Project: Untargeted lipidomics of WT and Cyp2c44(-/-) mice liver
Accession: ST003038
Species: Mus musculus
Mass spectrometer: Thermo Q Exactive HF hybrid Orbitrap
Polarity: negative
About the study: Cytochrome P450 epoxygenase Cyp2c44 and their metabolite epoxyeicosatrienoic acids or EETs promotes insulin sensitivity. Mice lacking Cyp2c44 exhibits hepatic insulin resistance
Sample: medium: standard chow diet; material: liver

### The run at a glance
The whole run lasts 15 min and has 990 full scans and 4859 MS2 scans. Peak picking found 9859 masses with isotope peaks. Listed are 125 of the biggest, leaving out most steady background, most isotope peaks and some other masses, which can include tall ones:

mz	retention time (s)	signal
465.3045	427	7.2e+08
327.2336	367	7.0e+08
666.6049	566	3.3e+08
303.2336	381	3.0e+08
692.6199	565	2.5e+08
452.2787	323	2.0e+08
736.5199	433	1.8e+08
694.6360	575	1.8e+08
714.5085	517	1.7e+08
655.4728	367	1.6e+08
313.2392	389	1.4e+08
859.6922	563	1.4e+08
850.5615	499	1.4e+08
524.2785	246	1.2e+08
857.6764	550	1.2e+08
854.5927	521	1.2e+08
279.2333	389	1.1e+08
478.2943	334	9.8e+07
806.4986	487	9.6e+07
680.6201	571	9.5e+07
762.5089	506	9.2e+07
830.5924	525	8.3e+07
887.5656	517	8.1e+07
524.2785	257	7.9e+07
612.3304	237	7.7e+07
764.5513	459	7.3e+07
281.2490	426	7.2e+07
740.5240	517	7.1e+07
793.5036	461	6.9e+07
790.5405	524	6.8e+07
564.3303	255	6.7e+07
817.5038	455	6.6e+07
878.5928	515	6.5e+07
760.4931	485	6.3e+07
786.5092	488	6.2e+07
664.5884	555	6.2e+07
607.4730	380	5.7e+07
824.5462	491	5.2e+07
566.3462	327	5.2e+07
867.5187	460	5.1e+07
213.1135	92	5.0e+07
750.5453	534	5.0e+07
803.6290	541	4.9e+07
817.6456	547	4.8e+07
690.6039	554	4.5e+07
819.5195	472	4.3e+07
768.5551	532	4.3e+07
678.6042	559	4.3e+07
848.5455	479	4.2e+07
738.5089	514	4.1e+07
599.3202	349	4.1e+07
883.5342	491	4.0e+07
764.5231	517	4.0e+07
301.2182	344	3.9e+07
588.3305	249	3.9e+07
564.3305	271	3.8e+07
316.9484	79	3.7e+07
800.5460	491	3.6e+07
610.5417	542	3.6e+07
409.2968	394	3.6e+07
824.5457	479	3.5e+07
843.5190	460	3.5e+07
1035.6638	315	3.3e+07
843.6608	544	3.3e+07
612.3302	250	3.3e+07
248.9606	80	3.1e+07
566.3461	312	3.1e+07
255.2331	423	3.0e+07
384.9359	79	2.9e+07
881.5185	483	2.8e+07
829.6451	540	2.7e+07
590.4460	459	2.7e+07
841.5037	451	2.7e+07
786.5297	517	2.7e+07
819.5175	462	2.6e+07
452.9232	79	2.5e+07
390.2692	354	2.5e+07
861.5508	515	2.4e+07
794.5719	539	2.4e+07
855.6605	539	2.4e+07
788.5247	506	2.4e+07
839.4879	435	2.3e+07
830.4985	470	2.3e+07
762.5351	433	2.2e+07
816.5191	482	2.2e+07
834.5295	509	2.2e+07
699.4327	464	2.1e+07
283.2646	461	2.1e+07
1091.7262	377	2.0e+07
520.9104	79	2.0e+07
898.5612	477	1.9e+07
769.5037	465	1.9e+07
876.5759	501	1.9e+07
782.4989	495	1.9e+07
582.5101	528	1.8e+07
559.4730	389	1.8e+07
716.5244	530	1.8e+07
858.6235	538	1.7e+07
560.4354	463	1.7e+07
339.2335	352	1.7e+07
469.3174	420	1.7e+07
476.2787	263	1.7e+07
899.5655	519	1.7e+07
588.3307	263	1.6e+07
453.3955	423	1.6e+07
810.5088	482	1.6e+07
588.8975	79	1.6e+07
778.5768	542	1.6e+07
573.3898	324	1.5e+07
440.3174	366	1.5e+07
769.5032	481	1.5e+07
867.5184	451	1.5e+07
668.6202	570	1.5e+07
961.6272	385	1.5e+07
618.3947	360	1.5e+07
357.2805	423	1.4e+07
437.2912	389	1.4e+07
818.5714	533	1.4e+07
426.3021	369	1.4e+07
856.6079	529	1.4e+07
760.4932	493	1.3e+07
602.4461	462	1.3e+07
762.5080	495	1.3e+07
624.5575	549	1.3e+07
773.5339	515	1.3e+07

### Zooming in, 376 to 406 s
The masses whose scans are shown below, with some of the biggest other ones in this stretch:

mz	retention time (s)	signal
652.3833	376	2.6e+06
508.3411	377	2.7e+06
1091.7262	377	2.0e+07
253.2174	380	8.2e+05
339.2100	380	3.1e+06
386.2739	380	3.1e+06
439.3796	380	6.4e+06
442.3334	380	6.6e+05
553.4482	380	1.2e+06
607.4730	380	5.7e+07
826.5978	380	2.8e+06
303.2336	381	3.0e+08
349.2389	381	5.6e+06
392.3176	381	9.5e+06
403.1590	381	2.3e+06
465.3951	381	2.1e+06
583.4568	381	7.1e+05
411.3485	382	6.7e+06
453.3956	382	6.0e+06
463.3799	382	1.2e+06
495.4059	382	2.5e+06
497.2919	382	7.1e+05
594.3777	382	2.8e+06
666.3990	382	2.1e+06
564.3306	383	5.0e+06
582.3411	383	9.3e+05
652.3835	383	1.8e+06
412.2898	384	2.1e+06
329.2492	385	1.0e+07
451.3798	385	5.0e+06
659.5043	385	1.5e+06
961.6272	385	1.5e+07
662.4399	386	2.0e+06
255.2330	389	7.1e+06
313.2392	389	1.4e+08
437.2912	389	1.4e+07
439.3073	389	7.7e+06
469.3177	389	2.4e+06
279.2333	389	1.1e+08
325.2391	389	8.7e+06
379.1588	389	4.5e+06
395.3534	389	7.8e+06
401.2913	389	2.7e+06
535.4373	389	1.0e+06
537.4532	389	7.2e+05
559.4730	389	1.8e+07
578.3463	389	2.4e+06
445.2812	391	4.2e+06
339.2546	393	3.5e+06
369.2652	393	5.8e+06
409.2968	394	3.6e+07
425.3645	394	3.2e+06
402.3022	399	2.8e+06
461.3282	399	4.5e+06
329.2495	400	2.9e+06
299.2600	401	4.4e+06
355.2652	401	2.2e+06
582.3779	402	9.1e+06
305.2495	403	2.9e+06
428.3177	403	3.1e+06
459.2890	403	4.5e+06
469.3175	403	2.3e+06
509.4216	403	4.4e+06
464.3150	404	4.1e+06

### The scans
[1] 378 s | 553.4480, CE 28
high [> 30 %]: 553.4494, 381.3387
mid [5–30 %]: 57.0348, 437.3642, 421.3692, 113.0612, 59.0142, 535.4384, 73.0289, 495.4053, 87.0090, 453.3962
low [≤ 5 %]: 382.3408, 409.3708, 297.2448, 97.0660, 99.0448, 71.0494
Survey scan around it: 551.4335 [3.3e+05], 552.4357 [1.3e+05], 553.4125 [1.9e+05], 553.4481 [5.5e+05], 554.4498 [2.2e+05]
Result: Ion C33H61O6-, likely [M-H]- of C33H62O6; structure open.
Fragment ions: 57.0348 C3H5O-; 59.0142 C2H3O2-; 71.0494 C4H7O-; 73.0289 C3H5O2-; 87.0090 C3H3O3-; 97.0660 C6H9O-; 99.0448 C5H7O2-; 113.0612 C6H9O2-; 297.2448 C18H33O3-; 381.3387 C24H45O3-; 409.3708 C26H49O3-; 421.3692 C27H49O3-; 437.3642 C27H49O4-; 453.3962 C28H53O4-; 495.4053 C30H55O5-; 535.4384 C33H59O5-; 553.4494 precursor

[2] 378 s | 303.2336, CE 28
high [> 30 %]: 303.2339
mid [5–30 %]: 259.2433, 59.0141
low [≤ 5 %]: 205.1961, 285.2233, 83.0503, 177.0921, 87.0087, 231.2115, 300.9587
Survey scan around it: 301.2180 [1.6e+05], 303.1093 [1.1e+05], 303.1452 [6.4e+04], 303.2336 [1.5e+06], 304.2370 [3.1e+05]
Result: C20H32O2, seen as [M-H]-: FA 20:4.
Fragment ions: 59.0141 C2H3O2-; 83.0503 C5H7O-; 177.0921 C11H13O2-; 205.1961 C15H25-; 231.2115 C17H27-; 259.2433 C19H31-; 285.2233 C20H29O-; 303.2339 precursor

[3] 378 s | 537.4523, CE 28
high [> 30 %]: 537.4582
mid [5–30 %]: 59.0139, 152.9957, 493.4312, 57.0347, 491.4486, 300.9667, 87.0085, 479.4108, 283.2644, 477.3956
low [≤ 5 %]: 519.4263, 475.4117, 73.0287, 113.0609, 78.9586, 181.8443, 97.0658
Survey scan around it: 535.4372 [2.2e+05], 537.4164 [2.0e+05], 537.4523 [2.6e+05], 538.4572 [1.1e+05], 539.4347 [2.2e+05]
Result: Low-mass fragments fit 113.0609 C6H9O2-, 97.0658 C6H9O-, 87.0085 C3H3O3-, 59.0139 C2H3O2-, 57.0347 C3H5O-.

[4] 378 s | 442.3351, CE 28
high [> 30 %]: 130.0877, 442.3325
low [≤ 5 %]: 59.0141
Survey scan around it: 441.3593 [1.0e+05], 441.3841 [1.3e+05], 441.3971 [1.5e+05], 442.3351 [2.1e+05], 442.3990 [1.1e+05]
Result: Ion C28H44NO3-, likely [M-H]- of C28H45NO3; structure open.
Fragment ions: 59.0141 C2H3O2-; 130.0877 C6H12NO2-; 442.3325 precursor

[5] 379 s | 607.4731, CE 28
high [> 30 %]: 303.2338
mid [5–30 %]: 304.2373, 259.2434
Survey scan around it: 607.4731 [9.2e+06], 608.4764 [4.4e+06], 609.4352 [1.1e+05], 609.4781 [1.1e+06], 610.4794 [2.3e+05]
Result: Appears at about the same time as scan 2, and together they fit one molecule, C20H32O2, as [M-H]- there and [2M-H]- here. That would make the ion C40H63O4-.
Fragment ions: 259.2434 C19H31-; 303.2338 C20H31O2-

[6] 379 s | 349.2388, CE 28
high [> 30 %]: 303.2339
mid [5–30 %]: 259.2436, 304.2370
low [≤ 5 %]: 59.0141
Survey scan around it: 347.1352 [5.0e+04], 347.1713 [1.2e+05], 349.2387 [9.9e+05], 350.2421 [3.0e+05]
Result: Ion formula C21H33O4-; adduct and structure open.
Fragment ions: 59.0141 C2H3O2-; 259.2436 C19H31-; 303.2339 C20H31O2-

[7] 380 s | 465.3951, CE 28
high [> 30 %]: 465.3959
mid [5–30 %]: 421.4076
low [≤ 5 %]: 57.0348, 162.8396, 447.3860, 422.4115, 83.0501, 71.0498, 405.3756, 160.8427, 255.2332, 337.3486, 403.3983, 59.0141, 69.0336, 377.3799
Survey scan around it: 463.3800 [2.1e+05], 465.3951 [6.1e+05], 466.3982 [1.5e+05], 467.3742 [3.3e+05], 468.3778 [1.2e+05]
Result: Ion formula C29H53O4-; adduct and structure open.
Fragment ions: 57.0348 C3H5O-; 71.0498 C4H7O-; 83.0501 C5H7O-; 255.2332 C16H31O2-; 337.3486 C23H45O-; 405.3756 C27H49O2-; 421.4076 C28H53O2-; 447.3860 C29H51O3-; 465.3959 precursor

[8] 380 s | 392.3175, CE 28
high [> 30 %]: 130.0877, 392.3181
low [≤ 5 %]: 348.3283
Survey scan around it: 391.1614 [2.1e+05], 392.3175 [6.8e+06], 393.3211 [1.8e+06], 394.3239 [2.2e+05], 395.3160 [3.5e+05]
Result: Probably FA 18:2 amide of leucine, C24H43NO3, as [M-H]-.
Fragment ions: 130.0877 C6H12NO2-; 392.3181 precursor

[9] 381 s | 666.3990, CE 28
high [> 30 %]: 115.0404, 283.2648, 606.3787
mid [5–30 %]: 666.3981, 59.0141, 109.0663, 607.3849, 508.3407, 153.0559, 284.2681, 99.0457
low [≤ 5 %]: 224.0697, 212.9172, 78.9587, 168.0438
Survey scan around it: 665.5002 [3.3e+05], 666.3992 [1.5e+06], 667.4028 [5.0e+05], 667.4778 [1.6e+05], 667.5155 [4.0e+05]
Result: A weak lead: PC 23:1;O, C31H60NO9P, [M+HCOO]-.
Fragment ions: 59.0141 C2H3O2-; 99.0457 C5H7O2-; 109.0663 C7H9O-; 115.0404 C5H7O3-; 153.0559 C8H9O3-; 224.0697 C7H15NO5P-; 283.2648 C18H35O2-; 508.3407 C25H51NO7P-; 606.3787 C30H57NO9P-; 666.3981 precursor

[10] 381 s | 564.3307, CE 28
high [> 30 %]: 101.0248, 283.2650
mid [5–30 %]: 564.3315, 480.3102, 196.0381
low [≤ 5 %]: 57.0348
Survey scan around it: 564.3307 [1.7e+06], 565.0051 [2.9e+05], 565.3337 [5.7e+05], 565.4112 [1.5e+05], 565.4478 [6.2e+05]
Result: A weak lead: PE 22:1;O, C27H52NO9P, [M-H]-.
Fragment ions: 57.0348 C3H5O-; 101.0248 C4H5O3-; 196.0381 C5H11NO5P-; 283.2650 C18H35O2-; 480.3102 C23H47NO7P-; 564.3315 precursor

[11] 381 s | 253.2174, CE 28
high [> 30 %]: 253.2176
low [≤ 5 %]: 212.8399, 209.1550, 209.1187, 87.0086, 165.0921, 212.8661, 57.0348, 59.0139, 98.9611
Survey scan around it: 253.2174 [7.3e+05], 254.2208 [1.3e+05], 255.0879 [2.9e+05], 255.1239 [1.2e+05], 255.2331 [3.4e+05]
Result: Best ion formula, uncertain: C16H29O2-.

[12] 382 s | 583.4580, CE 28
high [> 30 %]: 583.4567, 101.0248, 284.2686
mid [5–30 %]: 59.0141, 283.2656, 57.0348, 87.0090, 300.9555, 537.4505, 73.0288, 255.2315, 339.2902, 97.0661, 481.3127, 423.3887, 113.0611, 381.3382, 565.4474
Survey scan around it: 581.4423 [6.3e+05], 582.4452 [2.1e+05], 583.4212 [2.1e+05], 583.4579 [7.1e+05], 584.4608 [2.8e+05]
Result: Precursor loses H2O to 565.4474. Low-mass fragments fit 113.0611 C6H9O2-, 101.0248 C4H5O3-, 97.0661 C6H9O-, 87.0090 C3H3O3-, 59.0141 C2H3O2-, 57.0348 C3H5O-.

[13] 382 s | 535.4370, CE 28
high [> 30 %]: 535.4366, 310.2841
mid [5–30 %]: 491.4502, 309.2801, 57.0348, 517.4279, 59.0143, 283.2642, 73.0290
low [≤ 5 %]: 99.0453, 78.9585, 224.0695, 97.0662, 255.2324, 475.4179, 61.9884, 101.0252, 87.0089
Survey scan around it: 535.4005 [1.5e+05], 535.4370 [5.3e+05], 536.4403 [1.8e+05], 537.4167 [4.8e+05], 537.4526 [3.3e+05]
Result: Best ion formula, uncertain: C33H59O5-.

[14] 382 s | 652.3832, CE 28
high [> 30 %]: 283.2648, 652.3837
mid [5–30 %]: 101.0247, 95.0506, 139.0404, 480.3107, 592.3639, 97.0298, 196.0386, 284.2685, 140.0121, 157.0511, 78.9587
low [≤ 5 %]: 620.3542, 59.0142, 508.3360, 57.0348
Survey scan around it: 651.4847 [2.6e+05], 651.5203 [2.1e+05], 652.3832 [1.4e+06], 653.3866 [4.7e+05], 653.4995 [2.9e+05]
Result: A weak lead: PC 22:1;O, C30H58NO9P, [M+HCOO]-. A better scan would help confirm this.
Fragment ions: 78.9587 O3P-; 95.0506 C6H7O-; 97.0298 C5H5O2-; 101.0247 C4H5O3-; 139.0404 C7H7O3-; 140.0121 C2H7NO4P-; 157.0511 C7H9O4-; 196.0386 C5H11NO5P-; 283.2648 C18H35O2-; 480.3107 C23H47NO7P-; 592.3639 C29H55NO9P-; 652.3837 precursor

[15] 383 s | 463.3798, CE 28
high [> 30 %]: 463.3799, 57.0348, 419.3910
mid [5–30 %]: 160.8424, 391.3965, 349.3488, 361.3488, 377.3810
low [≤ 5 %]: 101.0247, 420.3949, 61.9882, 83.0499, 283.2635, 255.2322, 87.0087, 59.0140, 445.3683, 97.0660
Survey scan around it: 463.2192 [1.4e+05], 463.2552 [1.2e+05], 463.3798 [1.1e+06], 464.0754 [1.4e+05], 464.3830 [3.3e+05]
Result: Ion C29H51O4-, likely [M-H]- of C29H52O4; structure open.
Fragment ions: 57.0348 C3H5O-; 59.0140 C2H3O2-; 83.0499 C5H7O-; 87.0087 C3H3O3-; 97.0660 C6H9O-; 101.0247 C4H5O3-; 283.2635 C18H35O2-; 349.3488 C24H45O-; 361.3488 C25H45O-; 377.3810 C26H49O-; 391.3965 C27H51O-; 419.3910 C28H51O2-; 445.3683 C29H49O3-; 463.3799 precursor
Candidates for C29H52O4 [M-H]-, with the chance of each: 18% 3-prop-2-enoxycarbonylpentacos-4-enoic acid, C=CCOC(=O)C(C=CCCCCCCCCCCCCCCCCCCCC)CC(=O)O; 13% 2-(2-oxo-2-prop-2-enoxyethyl)tetracos-3-enoic acid, C=CCOC(=O)CC(C=CCCCCCCCCCCCCCCCCCCCC)C(=O)O; 69% not listed

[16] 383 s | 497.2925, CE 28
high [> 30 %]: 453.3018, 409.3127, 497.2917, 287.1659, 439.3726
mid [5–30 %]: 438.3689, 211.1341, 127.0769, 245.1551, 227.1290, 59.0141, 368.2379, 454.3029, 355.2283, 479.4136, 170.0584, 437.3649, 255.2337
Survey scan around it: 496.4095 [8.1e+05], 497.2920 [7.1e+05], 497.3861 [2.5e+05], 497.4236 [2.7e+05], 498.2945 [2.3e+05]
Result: Formula candidates: C30H41O6-, score 0.43. Precursor loses CO2 to 453.3018. Low-mass fragments fit 127.0769 C7H11O2-, 59.0141 C2H3O2-. The spectrum may be mixed.

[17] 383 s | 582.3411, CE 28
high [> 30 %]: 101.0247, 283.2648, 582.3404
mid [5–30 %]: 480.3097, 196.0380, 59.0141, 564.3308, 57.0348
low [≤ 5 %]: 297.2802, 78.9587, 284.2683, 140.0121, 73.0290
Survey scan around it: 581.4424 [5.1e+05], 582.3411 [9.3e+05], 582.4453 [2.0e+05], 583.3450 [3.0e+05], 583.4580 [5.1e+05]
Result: Best ion formula, uncertain: C27H53NO10P-. Another ion of the same compound would help confirm this.
Fragment ions: 57.0348 C3H5O-; 59.0141 C2H3O2-; 78.9587 O3P-; 101.0247 C4H5O3-; 140.0121 C2H7NO4P-; 196.0380 C5H11NO5P-; 283.2648 C18H35O2-; 297.2802 C19H37O2-; 480.3097 C23H47NO7P-; 564.3308 C27H51NO9P-; 582.3404 precursor

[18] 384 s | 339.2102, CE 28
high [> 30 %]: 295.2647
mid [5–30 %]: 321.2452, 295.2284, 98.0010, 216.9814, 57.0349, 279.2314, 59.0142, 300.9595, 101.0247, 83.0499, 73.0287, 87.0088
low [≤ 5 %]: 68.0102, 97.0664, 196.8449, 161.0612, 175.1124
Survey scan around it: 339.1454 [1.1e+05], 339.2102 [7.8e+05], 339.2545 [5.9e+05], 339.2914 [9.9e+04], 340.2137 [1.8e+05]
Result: Comes out with scan 2, and the two masses fit one molecule, C20H32O2, as [M-H]- there and [M+Cl]- here. So this ion is probably C20H32ClO2-.

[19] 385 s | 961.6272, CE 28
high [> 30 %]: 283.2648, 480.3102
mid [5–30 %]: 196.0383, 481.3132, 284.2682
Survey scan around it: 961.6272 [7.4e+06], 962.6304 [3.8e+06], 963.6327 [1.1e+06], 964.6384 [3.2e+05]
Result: Ion formula C46H95N2O14P2-; adduct and structure open.
Fragment ions: 196.0383 C5H11NO5P-; 283.2648 C18H35O2-; 480.3102 C23H47NO7P-

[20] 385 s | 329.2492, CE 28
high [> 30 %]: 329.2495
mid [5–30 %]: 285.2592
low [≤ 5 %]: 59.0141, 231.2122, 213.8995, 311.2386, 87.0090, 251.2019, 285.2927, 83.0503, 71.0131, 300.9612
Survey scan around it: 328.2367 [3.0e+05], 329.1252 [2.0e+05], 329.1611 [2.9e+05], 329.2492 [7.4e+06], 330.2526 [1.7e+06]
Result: Ion formula C22H33O2-; adduct and structure open.
Fragment ions: 59.0141 C2H3O2-; 71.0131 C3H3O2-; 83.0503 C5H7O-; 231.2122 C17H27-; 251.2019 C16H27O2-; 285.2592 C21H33-; 311.2386 C22H31O-; 329.2495 precursor

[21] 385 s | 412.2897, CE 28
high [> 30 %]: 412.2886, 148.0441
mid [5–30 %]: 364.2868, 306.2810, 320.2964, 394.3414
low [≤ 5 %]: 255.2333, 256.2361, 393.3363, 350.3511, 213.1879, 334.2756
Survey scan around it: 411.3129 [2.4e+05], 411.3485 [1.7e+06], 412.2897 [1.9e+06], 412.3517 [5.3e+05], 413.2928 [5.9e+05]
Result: A weak lead: FA 18:1 amide of methionine, C23H43NO3S, [M-H]-.
Fragment ions: 148.0441 C5H10NO2S-; 255.2333 C16H31O2-; 306.2810 C20H36NO-; 320.2964 C21H38NO-; 364.2868 C22H38NO3-; 412.2886 precursor

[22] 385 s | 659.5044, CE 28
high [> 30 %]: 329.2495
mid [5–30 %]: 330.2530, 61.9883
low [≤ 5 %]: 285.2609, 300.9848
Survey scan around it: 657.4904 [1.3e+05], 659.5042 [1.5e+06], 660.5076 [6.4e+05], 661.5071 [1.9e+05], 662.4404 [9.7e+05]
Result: Best ion formula, uncertain: C44H67O4-.
Fragment ions: 329.2495 C22H33O2-

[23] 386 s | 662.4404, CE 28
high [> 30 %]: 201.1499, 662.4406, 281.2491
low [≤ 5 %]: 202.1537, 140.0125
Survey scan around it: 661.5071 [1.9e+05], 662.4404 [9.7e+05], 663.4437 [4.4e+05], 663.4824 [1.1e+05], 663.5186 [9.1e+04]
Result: A weak lead: PE 29:1;O, C34H66NO9P, [M-H]-.
Fragment ions: 201.1499 C11H21O3-; 281.2491 C18H33O2-; 662.4406 precursor

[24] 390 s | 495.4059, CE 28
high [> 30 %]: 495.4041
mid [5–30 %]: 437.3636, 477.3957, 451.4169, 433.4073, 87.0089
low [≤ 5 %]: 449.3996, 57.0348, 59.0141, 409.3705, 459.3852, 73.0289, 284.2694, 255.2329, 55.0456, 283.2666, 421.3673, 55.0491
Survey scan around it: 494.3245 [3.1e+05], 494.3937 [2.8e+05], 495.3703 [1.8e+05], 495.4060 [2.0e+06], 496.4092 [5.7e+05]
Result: Ion formula C30H55O5-; adduct and structure open.
Fragment ions: 57.0348 C3H5O-; 59.0141 C2H3O2-; 73.0289 C3H5O2-; 87.0089 C3H3O3-; 255.2329 C16H31O2-; 409.3705 C26H49O3-; 433.4073 C29H53O2-; 437.3636 C27H49O4-; 449.3996 C29H53O3-; 451.4169 C29H55O3-; 459.3852 C30H51O3-; 477.3957 C30H53O4-; 495.4041 precursor

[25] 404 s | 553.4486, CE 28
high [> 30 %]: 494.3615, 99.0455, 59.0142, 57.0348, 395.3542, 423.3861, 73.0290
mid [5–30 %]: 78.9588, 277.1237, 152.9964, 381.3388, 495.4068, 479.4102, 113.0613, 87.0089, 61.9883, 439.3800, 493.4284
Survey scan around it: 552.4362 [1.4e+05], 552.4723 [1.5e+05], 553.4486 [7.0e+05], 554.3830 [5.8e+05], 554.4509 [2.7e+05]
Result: Best ion formula, uncertain: C33H61O6-.
Fragment ions: 57.0348 C3H5O-; 59.0142 C2H3O2-; 73.0290 C3H5O2-; 87.0089 C3H3O3-; 99.0455 C5H7O2-; 113.0613 C6H9O2-; 381.3388 C24H45O3-; 395.3542 C25H47O3-; 423.3861 C27H51O3-; 439.3800 C27H51O4-; 479.4102 C30H55O4-; 493.4284 C31H57O4-; 495.4068 C30H55O5-

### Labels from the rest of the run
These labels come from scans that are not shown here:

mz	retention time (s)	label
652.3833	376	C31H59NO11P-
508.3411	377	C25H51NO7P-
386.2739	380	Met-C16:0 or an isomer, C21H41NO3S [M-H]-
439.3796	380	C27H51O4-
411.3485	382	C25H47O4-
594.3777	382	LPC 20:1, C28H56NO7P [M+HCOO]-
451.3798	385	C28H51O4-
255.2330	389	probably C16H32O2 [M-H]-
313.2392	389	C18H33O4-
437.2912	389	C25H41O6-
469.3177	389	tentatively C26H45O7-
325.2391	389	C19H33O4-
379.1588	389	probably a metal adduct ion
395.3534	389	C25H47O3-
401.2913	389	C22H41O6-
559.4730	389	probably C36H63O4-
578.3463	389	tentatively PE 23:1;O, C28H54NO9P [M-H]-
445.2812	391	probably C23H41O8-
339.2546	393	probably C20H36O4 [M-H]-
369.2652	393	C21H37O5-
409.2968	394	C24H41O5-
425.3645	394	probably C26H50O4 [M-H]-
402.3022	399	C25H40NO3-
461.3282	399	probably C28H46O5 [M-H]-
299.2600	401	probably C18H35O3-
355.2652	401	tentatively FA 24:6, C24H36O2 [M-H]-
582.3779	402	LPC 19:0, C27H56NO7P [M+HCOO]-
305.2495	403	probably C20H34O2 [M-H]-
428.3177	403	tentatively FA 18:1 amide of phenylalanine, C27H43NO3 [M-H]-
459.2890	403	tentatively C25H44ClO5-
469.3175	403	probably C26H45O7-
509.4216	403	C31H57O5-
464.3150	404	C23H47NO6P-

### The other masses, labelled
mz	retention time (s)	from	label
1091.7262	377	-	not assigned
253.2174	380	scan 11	tentatively C16H29O2-
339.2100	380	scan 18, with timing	probably [M+Cl]- of the molecule that gives 303.2336 (putatively FA 20:4)
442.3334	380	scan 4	probably C28H45NO3 [M-H]-
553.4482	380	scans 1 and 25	probably C33H62O6 [M-H]-
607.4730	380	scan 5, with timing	probably [2M-H]- of the molecule that gives 303.2336 (putatively FA 20:4)
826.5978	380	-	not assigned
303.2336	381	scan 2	putatively FA 20:4, C20H32O2 [M-H]-
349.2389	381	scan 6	C21H33O4-
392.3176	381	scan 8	likely FA 18:2 amide of leucine, C24H43NO3 [M-H]-
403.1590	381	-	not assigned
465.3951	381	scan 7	C29H53O4-
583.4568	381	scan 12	not assigned
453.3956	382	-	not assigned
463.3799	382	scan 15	probably C29H52O4 [M-H]-
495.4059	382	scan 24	C30H55O5-
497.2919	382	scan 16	not assigned
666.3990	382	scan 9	tentatively PC 23:1;O, C31H60NO9P [M+HCOO]-
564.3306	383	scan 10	tentatively PE 22:1;O, C27H52NO9P [M-H]-
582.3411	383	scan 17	tentatively C27H53NO10P-
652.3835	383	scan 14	tentatively PC 22:1;O, C30H58NO9P [M+HCOO]-
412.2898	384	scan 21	tentatively FA 18:1 amide of methionine, C23H43NO3S [M-H]-
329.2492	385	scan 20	C22H33O2-
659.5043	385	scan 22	tentatively C44H67O4-
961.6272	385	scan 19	C46H95N2O14P2-
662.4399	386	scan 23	tentatively PE 29:1;O, C34H66NO9P [M-H]-
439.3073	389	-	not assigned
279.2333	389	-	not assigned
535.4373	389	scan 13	tentatively C33H59O5-
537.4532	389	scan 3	not assigned
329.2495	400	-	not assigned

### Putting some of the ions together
- At 381 s, 3 masses probably come from one molecule, putatively FA 20:4 (C20H32O2): 303.2336 [M-H]-, 339.2100 [M+Cl]- and 607.4730 [2M-H]-.